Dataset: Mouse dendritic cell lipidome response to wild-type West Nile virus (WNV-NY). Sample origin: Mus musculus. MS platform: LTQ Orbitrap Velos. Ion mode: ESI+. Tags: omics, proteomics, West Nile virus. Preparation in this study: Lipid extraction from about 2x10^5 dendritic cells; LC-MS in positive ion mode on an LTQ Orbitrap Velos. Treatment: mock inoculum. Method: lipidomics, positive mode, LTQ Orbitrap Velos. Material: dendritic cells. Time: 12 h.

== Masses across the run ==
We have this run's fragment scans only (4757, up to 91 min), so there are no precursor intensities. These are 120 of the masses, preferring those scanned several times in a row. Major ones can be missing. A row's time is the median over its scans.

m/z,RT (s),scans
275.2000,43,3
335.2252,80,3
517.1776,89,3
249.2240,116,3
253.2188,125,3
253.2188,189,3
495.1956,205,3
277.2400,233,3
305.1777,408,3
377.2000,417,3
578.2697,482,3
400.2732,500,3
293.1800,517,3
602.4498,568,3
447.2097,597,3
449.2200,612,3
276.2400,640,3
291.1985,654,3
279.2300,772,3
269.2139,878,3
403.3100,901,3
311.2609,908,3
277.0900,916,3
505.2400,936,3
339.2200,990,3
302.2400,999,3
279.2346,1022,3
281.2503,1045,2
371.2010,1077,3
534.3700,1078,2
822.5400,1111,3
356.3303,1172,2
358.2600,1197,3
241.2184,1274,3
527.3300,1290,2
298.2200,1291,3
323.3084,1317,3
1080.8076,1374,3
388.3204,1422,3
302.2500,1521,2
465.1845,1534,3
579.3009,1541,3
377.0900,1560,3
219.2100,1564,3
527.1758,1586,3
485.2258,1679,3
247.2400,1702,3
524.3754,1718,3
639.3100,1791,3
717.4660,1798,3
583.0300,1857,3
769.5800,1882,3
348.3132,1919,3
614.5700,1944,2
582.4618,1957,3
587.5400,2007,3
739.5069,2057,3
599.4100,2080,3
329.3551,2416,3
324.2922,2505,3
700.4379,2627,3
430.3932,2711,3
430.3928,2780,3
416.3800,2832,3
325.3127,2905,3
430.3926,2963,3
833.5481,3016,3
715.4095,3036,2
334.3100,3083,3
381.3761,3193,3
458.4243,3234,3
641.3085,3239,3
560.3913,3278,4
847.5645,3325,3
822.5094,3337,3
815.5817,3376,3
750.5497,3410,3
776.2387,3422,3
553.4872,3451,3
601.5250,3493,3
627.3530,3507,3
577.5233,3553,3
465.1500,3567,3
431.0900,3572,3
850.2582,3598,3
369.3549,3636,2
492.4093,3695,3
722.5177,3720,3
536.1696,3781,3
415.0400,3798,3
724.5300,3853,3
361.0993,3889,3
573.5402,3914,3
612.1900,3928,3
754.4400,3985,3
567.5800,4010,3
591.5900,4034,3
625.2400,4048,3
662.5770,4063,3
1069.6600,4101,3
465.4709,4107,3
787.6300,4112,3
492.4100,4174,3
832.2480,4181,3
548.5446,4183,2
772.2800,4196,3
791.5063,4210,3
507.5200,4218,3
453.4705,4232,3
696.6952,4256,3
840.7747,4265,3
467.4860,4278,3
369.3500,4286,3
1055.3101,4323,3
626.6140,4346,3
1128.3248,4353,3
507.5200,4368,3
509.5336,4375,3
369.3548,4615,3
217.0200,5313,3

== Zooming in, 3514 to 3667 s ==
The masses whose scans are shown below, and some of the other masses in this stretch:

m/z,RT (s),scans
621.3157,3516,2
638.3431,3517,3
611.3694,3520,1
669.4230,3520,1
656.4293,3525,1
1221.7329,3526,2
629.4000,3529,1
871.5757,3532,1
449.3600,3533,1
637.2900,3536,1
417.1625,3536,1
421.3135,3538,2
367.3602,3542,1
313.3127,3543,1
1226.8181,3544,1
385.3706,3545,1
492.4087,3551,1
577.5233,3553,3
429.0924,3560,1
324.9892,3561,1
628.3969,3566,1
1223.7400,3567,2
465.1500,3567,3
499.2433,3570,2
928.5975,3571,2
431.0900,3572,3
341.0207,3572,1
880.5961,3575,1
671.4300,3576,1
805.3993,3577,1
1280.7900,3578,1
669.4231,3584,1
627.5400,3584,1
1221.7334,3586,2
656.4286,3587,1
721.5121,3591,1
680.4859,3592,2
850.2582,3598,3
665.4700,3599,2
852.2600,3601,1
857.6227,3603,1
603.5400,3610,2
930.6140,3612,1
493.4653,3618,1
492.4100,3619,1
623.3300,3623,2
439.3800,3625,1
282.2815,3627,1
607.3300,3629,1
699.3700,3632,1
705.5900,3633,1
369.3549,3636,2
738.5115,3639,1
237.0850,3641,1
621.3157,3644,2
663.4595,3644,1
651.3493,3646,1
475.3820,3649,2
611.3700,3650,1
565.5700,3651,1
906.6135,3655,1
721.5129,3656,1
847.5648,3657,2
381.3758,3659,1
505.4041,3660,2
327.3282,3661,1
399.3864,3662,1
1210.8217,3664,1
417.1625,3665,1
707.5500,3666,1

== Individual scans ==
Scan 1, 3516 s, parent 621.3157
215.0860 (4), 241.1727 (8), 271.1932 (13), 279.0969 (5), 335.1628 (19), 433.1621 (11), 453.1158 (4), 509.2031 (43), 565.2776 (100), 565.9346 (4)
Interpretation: The ion is C33H51O7P2+. A better scan would help confirm this. Some main peaks are unassigned, so the spectrum may be mixed.

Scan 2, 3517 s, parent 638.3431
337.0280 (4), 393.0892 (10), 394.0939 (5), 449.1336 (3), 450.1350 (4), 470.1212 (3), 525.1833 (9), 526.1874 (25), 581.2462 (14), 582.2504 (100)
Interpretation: The ion is C33H54NO7P2+. Another ion of the same compound would help confirm this. Some main peaks are unassigned, so the spectrum may be mixed.

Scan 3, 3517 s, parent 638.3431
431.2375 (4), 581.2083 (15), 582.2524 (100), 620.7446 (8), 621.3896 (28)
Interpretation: Best ion formula, uncertain: C33H54NO7P2+. Another ion of the same compound would help confirm this. Some main peaks are unassigned, so the spectrum may be mixed.

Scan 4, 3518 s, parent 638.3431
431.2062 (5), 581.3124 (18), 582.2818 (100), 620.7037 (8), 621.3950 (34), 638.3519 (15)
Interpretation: Best ion formula, uncertain: C33H54NO7P2+. Another ion of the same compound would help confirm this.

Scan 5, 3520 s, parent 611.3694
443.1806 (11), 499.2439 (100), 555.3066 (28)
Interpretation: Best ion formula, uncertain: C40H52O3P+. Confidence 0.66. Likely class: Benzene and substituted derivatives.
Ranked candidates for C40H51O3P [M+H]+: CC(C)(C)c1ccc(OP(Oc2ccc(-c3ccccc3)cc2)Oc2ccc(C(C)(C)C)cc2C(C)(C)C)c(C(C)(C)C)c1 (in silico): 0.10; something else: 0.90
Peak assignments: 555.3066 C36H44O3P+ loss of C4H8; 499.2439 C32H36O3P+; 443.1806 C28H28O3P+

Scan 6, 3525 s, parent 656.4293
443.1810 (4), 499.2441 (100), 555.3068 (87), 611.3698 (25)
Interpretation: Tentative formulas, best first: C31H62NO13+, score 0.16. Precursor loses C2H7N to 611.3698.

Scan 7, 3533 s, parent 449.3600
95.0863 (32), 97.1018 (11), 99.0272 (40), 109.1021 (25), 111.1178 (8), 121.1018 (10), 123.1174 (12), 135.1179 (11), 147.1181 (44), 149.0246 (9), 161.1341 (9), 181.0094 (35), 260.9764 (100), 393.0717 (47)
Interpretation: By mass alone: 161.1341 C12H17+, 147.1181 C11H15+, 135.1179 C10H15+, 123.1174 C9H15+, 121.1018 C9H13+, 111.1178 C8H15+, 109.1021 C8H13+, 97.1018 C7H13+, 95.0863 C7H11+.

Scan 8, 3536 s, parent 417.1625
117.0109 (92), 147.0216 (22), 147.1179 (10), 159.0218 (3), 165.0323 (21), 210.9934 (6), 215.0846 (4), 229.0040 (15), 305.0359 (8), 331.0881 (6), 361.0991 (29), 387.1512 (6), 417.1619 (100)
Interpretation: Tentatively CC(C)(C)c1ccc(OP2OCC3(COP(O)OC3)CO2)c(C(C)(C)C)c1 or a related isomer (C19H30O6P2, [M+H]+). Confidence 0.52.
Ranked candidates for C19H30O6P2 [M+H]+: CC(C)(C)c1ccc(OP2OCC3(COP(O)OC3)CO2)c(C(C)(C)C)c1: 0.35; CC(C)(C)c1cccc(C(C)(C)C)c1OP1OCC2(COP(O)OC2)CO1 (in silico): 0.03; something else: 0.62
Peak assignments: 417.1619 precursor; 387.1512 C18H29O5P2+ loss of CH2O; 361.0991 C15H23O6P2+ loss of C4H8; 331.0881 C14H21O5P2+ loss of C5H10O; 305.0359 C11H15O6P2+; 229.0040 C5H11O6P2+; 215.0846 C10H16O3P+; 210.9934 C5H9O5P2+; 147.1179 C11H15+; 147.0216 C5H8O3P+

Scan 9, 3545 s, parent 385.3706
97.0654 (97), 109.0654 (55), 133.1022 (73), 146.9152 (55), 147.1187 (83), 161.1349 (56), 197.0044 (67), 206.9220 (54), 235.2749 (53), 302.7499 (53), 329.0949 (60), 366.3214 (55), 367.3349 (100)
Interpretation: Best ion formula, uncertain: C24H49O3+. Another ion of the same compound would help confirm this.

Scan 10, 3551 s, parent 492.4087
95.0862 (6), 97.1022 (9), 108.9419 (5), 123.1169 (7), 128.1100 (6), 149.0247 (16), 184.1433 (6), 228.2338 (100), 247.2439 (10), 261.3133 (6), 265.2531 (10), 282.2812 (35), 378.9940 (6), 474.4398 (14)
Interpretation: Tentative formulas, best first: C30H54NO4+, score 0.69. If right, neutral C30H53NO4, [M+H]+. Under C30H54NO4+: assigned ions: 282.2812 C18H36NO+, 247.2439 C18H31+, 228.2338 C14H30NO+, 149.0247 C8H5O3+, 123.1169 C9H15+, 97.1022 C7H13+, 95.0862 C7H11+.

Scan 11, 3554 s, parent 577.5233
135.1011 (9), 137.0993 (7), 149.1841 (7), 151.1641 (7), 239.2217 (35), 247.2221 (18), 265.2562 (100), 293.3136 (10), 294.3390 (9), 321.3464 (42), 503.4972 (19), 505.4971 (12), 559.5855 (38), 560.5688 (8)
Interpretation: Best ion formula, uncertain: C37H69O4+. Some main peaks are unassigned, so the spectrum may be mixed.

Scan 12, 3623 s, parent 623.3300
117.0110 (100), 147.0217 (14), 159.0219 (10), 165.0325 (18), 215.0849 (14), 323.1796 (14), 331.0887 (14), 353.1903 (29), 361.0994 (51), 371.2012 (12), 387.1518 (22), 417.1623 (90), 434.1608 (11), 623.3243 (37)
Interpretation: Tentative formulas, best first: C33H53O7P2+, score 0.28.

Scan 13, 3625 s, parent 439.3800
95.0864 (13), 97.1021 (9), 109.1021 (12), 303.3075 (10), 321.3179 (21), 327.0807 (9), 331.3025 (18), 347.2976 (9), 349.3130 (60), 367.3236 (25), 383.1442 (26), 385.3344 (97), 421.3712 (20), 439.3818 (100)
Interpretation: Tentative formulas, best first: C25H52NaO4+, score 0.08. By mass alone: 109.1021 C8H13+, 97.1021 C7H13+, 95.0864 C7H11+.

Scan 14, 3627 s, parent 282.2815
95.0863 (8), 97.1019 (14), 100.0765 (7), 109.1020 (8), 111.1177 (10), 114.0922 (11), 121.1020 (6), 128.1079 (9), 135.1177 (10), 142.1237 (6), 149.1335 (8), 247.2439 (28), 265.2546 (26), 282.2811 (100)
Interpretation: Tentatively the lipid FA 18:1 amide (C18H35NO, [M+H]+). Confidence 0.53.
Peak assignments: 282.2811 precursor; 265.2546 C18H33O+ loss of NH3; 247.2439 C18H31+ loss of H2O + NH3; 149.1335 C11H17+; 142.1237 C8H16NO+; 135.1177 C10H15+; 128.1079 C7H14NO+; 121.1020 C9H13+; 114.0922 C6H12NO+; 111.1177 C8H15+; 109.1020 C8H13+; 100.0765 C5H10NO+; 97.1019 C7H13+; 95.0863 C7H11+

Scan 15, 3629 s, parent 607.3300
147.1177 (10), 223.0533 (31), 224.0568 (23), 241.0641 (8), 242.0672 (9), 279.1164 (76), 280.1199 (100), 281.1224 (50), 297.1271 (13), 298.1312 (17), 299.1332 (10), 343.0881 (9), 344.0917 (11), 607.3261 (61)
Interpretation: By mass alone: 147.1177 C11H15+.

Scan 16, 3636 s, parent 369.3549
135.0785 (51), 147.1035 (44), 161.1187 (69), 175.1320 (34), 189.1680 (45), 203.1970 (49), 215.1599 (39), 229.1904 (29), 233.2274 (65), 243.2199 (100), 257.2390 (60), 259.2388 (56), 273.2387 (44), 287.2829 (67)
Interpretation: The ion is C27H45+. A better scan would help confirm this. Some main peaks are unassigned, so the spectrum may be mixed.

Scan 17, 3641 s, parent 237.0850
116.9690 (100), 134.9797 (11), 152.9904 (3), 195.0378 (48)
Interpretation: Reads as calcium adduct ion (CaC8H21O3S+). Confidence 0.93.

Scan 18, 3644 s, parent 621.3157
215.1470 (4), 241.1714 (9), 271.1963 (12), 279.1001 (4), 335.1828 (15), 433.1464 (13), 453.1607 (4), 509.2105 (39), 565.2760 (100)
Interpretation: The ion is C33H51O7P2+. A better scan would help confirm this. Some main peaks are unassigned, so the spectrum may be mixed.

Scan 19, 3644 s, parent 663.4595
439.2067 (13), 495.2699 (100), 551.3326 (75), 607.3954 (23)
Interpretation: Likely Tris(2,4-di-tert-butylphenyl)phosphate, CC(C)(C)c1ccc(OP(=O)(Oc2ccc(C(C)(C)C)cc2C(C)(C)C)Oc2ccc(C(C)(C)C)cc2C(C)(C)C)c(C(C)(C)C)c1 (C42H63O4P, [M+H]+). Confidence 0.80. Likely class: Organic phosphoric acids and derivatives.
Ranked candidates for C42H63O4P [M+H]+: Tris(2,4-di-tert-butylphenyl)phosphate, CC(C)(C)c1ccc(OP(=O)(Oc2ccc(C(C)(C)C)cc2C(C)(C)C)Oc2ccc(C(C)(C)C)cc2C(C)(C)C)c(C(C)(C)C)c1: 0.80; tris(3,5-ditert-butylphenyl) phosphate, CC(C)(C)c1cc(OP(=O)(Oc2cc(C(C)(C)C)cc(C(C)(C)C)c2)Oc2cc(C(C)(C)C)cc(C(C)(C)C)c2)cc(C(C)(C)C)c1: 0.04; something else: 0.16
Peak assignments: 607.3954 C38H56O4P+ loss of C4H8; 551.3326 C34H48O4P+; 495.2699 C30H40O4P+; 439.2067 C26H32O4P+

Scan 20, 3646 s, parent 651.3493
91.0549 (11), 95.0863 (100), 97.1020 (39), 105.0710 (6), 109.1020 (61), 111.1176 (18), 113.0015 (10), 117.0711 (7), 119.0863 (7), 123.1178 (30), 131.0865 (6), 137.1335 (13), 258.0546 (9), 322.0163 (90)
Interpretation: By mass alone: 137.1335 C10H17+, 131.0865 C10H11+, 123.1178 C9H15+, 119.0863 C9H11+, 117.0711 C9H9+, 111.1176 C8H15+, 109.1020 C8H13+, 105.0710 C8H9+, 97.1020 C7H13+, 95.0863 C7H11+, 91.0549 C7H7+.

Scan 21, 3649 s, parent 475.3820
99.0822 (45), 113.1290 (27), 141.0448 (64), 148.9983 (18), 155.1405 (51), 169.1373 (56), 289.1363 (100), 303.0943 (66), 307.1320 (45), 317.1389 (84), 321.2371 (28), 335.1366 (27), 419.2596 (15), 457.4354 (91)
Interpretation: The ion is C30H51O4+. A better scan would help confirm this. Some main peaks are unassigned, so the spectrum may be mixed.

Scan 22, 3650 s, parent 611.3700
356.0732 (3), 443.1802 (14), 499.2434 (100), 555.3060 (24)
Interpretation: Best ion formula, uncertain: C40H52O3P+. Confidence 0.66. Likely class: Benzene and substituted derivatives.
Ranked candidates for C40H51O3P [M+H]+: CC(C)(C)c1ccc(OP(Oc2ccc(-c3ccccc3)cc2)Oc2ccc(C(C)(C)C)cc2C(C)(C)C)c(C(C)(C)C)c1 (in silico): 0.10; something else: 0.90
Peak assignments: 555.3060 C36H44O3P+ loss of C4H8; 499.2434 C32H36O3P+; 443.1802 C28H28O3P+

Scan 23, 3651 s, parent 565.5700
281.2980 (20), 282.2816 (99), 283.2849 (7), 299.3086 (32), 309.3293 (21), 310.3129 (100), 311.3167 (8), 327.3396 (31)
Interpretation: [M+H]+ of C36H72N2O2; probably N-[2-(hexadecanoylamino)ethyl]octadecanamide, CCCCCCCCCCCCCCCCCC(=O)NCCNC(=O)CCCCCCCCCCCCCCC or a near isomer. Confidence 0.73. Likely class: Fatty Acyls.
Peak assignments: 327.3396 C20H43N2O+; 310.3129 C20H40NO+; 309.3293 C20H41N2+; 299.3086 C18H39N2O+; 282.2816 C18H36NO+; 281.2980 C18H37N2+

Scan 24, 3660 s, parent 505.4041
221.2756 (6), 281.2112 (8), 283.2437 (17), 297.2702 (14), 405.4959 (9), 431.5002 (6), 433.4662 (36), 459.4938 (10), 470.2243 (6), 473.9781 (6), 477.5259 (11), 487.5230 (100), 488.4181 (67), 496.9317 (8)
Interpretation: Best ion formula, uncertain: C30H53N2O4+. A better scan would help confirm this. Some main peaks are unassigned, so the spectrum may be mixed.

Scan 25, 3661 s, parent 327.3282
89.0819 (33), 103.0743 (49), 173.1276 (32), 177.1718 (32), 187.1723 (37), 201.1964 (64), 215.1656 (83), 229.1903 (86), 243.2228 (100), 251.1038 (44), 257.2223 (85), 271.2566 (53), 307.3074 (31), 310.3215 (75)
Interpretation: The ion is C21H43O2+. A better scan would help confirm this. Some main peaks are unassigned, so the spectrum may be mixed.

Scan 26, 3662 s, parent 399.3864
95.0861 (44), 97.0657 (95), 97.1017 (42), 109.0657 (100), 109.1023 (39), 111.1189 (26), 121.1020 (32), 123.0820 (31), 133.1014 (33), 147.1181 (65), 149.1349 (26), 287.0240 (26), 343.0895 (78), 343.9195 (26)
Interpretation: Best ion formula, uncertain: C25H51O3+. A better scan would help confirm this. Confidence 0.82.
Ranked candidates for C25H50O3 [M+H]+: Methyl (2R)-2-hydroxytetracosanoate, CCCCCCCCCCCCCCCCCCCCCCC(O)C(=O)OC: 0.05; methyl 24-hydroxytetracosanoate, COC(=O)CCCCCCCCCCCCCCCCCCCCCCCO: 0.04; methyl 8-hydroxytetracosanoate, CCCCCCCCCCCCCCCCC(O)CCCCCCC(=O)OC: 0.04; methyl 3-hydroxytetracosanoate, CCCCCCCCCCCCCCCCCCCCCC(O)CC(=O)OC: 0.03; 13-hydroxypentacosanoic acid, CCCCCCCCCCCCC(O)CCCCCCCCCCCC(=O)O (in silico): 0.03; something else: 0.81
Peak assignments: 147.1181 C11H15+; 133.1014 C10H13+; 123.0820 C8H11O+; 121.1020 C9H13+; 109.1023 C8H13+; 109.0657 C7H9O+; 97.1017 C7H13+; 97.0657 C6H9O+; 95.0861 C7H11+

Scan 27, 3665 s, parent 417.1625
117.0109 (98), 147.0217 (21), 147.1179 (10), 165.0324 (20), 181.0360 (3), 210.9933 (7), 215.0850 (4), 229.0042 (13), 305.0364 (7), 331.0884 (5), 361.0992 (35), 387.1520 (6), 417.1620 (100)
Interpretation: Tentatively CC(C)(C)c1ccc(OP2OCC3(COP(O)OC3)CO2)c(C(C)(C)C)c1 or a related isomer (C19H30O6P2, [M+H]+). Confidence 0.52.
Ranked candidates for C19H30O6P2 [M+H]+: CC(C)(C)c1ccc(OP2OCC3(COP(O)OC3)CO2)c(C(C)(C)C)c1: 0.35; CC(C)(C)c1cccc(C(C)(C)C)c1OP1OCC2(COP(O)OC2)CO1 (in silico): 0.03; something else: 0.62
Peak assignments: 417.1620 precursor; 387.1520 C18H29O5P2+ loss of CH2O; 361.0992 C15H23O6P2+ loss of C4H8; 331.0884 C14H21O5P2+ loss of C5H10O; 305.0364 C11H15O6P2+; 229.0042 C5H11O6P2+; 215.0850 C10H16O3P+; 210.9933 C5H9O5P2+; 147.1179 C11H15+; 147.0217 C5H8O3P+

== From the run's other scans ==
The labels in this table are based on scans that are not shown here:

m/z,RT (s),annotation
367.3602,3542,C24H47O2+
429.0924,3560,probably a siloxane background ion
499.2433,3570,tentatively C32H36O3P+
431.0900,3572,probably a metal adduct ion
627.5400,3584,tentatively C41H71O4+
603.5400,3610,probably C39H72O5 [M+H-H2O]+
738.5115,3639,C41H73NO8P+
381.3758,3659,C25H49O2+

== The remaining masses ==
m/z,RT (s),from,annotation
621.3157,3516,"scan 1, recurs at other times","probably C33H51O7P2+ (the spectrum may be mixed) (perhaps background, or a peak's tail)"
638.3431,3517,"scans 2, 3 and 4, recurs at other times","probably C33H54NO7P2+ (the spectrum may be mixed) (perhaps background, or a peak's tail)"
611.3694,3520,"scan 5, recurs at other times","tentatively C40H52O3P+ (perhaps background, or a peak's tail)"
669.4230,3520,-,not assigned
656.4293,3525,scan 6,not assigned
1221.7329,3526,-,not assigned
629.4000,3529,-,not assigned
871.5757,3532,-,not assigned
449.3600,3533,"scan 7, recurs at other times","not assigned (perhaps background, or a peak's tail)"
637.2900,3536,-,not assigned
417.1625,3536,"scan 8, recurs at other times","tentatively CC(C)(C)c1ccc(OP2OCC3(COP(O)OC3)CO2)c(C(C)(C)C)c1 or an isomer, C19H30O6P2 [M+H]+, usually a lab contaminant (perhaps background, or a peak's tail)"
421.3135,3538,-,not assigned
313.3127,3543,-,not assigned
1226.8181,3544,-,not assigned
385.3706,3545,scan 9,tentatively C24H49O3+
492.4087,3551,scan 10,not assigned
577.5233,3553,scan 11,tentatively C37H69O4+ (the spectrum may be mixed)
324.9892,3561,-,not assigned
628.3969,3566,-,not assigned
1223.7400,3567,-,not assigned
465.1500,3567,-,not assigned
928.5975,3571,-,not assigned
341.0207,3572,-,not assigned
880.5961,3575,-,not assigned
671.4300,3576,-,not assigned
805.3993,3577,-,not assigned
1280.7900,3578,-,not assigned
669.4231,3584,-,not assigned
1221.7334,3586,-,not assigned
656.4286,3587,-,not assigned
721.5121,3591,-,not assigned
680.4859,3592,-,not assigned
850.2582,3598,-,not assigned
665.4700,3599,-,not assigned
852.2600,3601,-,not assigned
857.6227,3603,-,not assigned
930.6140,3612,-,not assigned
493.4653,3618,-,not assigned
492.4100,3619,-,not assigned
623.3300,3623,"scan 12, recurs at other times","not assigned (perhaps background, or a peak's tail)"
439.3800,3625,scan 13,not assigned
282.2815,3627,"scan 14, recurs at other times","tentatively FA 18:1 amide, C18H35NO [M+H]+, usually a lab contaminant (perhaps background, or a peak's tail)"
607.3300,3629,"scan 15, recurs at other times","not assigned (perhaps background, or a peak's tail)"
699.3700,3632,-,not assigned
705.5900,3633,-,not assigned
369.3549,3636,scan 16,probably C27H45+ (the spectrum may be mixed)
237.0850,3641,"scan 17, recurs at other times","probably a calcium adduct ion (perhaps background, or a peak's tail)"
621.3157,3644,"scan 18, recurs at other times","probably C33H51O7P2+ (the spectrum may be mixed) (perhaps background, or a peak's tail)"
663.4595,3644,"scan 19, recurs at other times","likely Tris(2,4-di-tert-butylphenyl)phosphate, C42H63O4P [M+H]+, usually a lab contaminant (perhaps background, or a peak's tail)"
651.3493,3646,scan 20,not assigned
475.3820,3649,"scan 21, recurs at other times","probably C30H51O4+ (the spectrum may be mixed) (perhaps background, or a peak's tail)"
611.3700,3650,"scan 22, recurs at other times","tentatively C40H52O3P+ (perhaps background, or a peak's tail)"
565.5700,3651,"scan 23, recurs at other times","likely N-[2-(hexadecanoylamino)ethyl]octadecanamide or an isomer, C36H72N2O2 [M+H]+, usually a lab contaminant (perhaps background, or a peak's tail)"
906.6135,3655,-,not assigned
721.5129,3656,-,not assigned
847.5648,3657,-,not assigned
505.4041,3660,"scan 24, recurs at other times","tentatively C30H53N2O4+ (the spectrum may be mixed) (perhaps background, or a peak's tail)"
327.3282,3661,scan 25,probably C21H43O2+ (the spectrum may be mixed)
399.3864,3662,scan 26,tentatively C25H51O3+
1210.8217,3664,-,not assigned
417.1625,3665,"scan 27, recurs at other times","tentatively CC(C)(C)c1ccc(OP2OCC3(COP(O)OC3)CO2)c(C(C)(C)C)c1 or an isomer, C19H30O6P2 [M+H]+, usually a lab contaminant (perhaps background, or a peak's tail)"
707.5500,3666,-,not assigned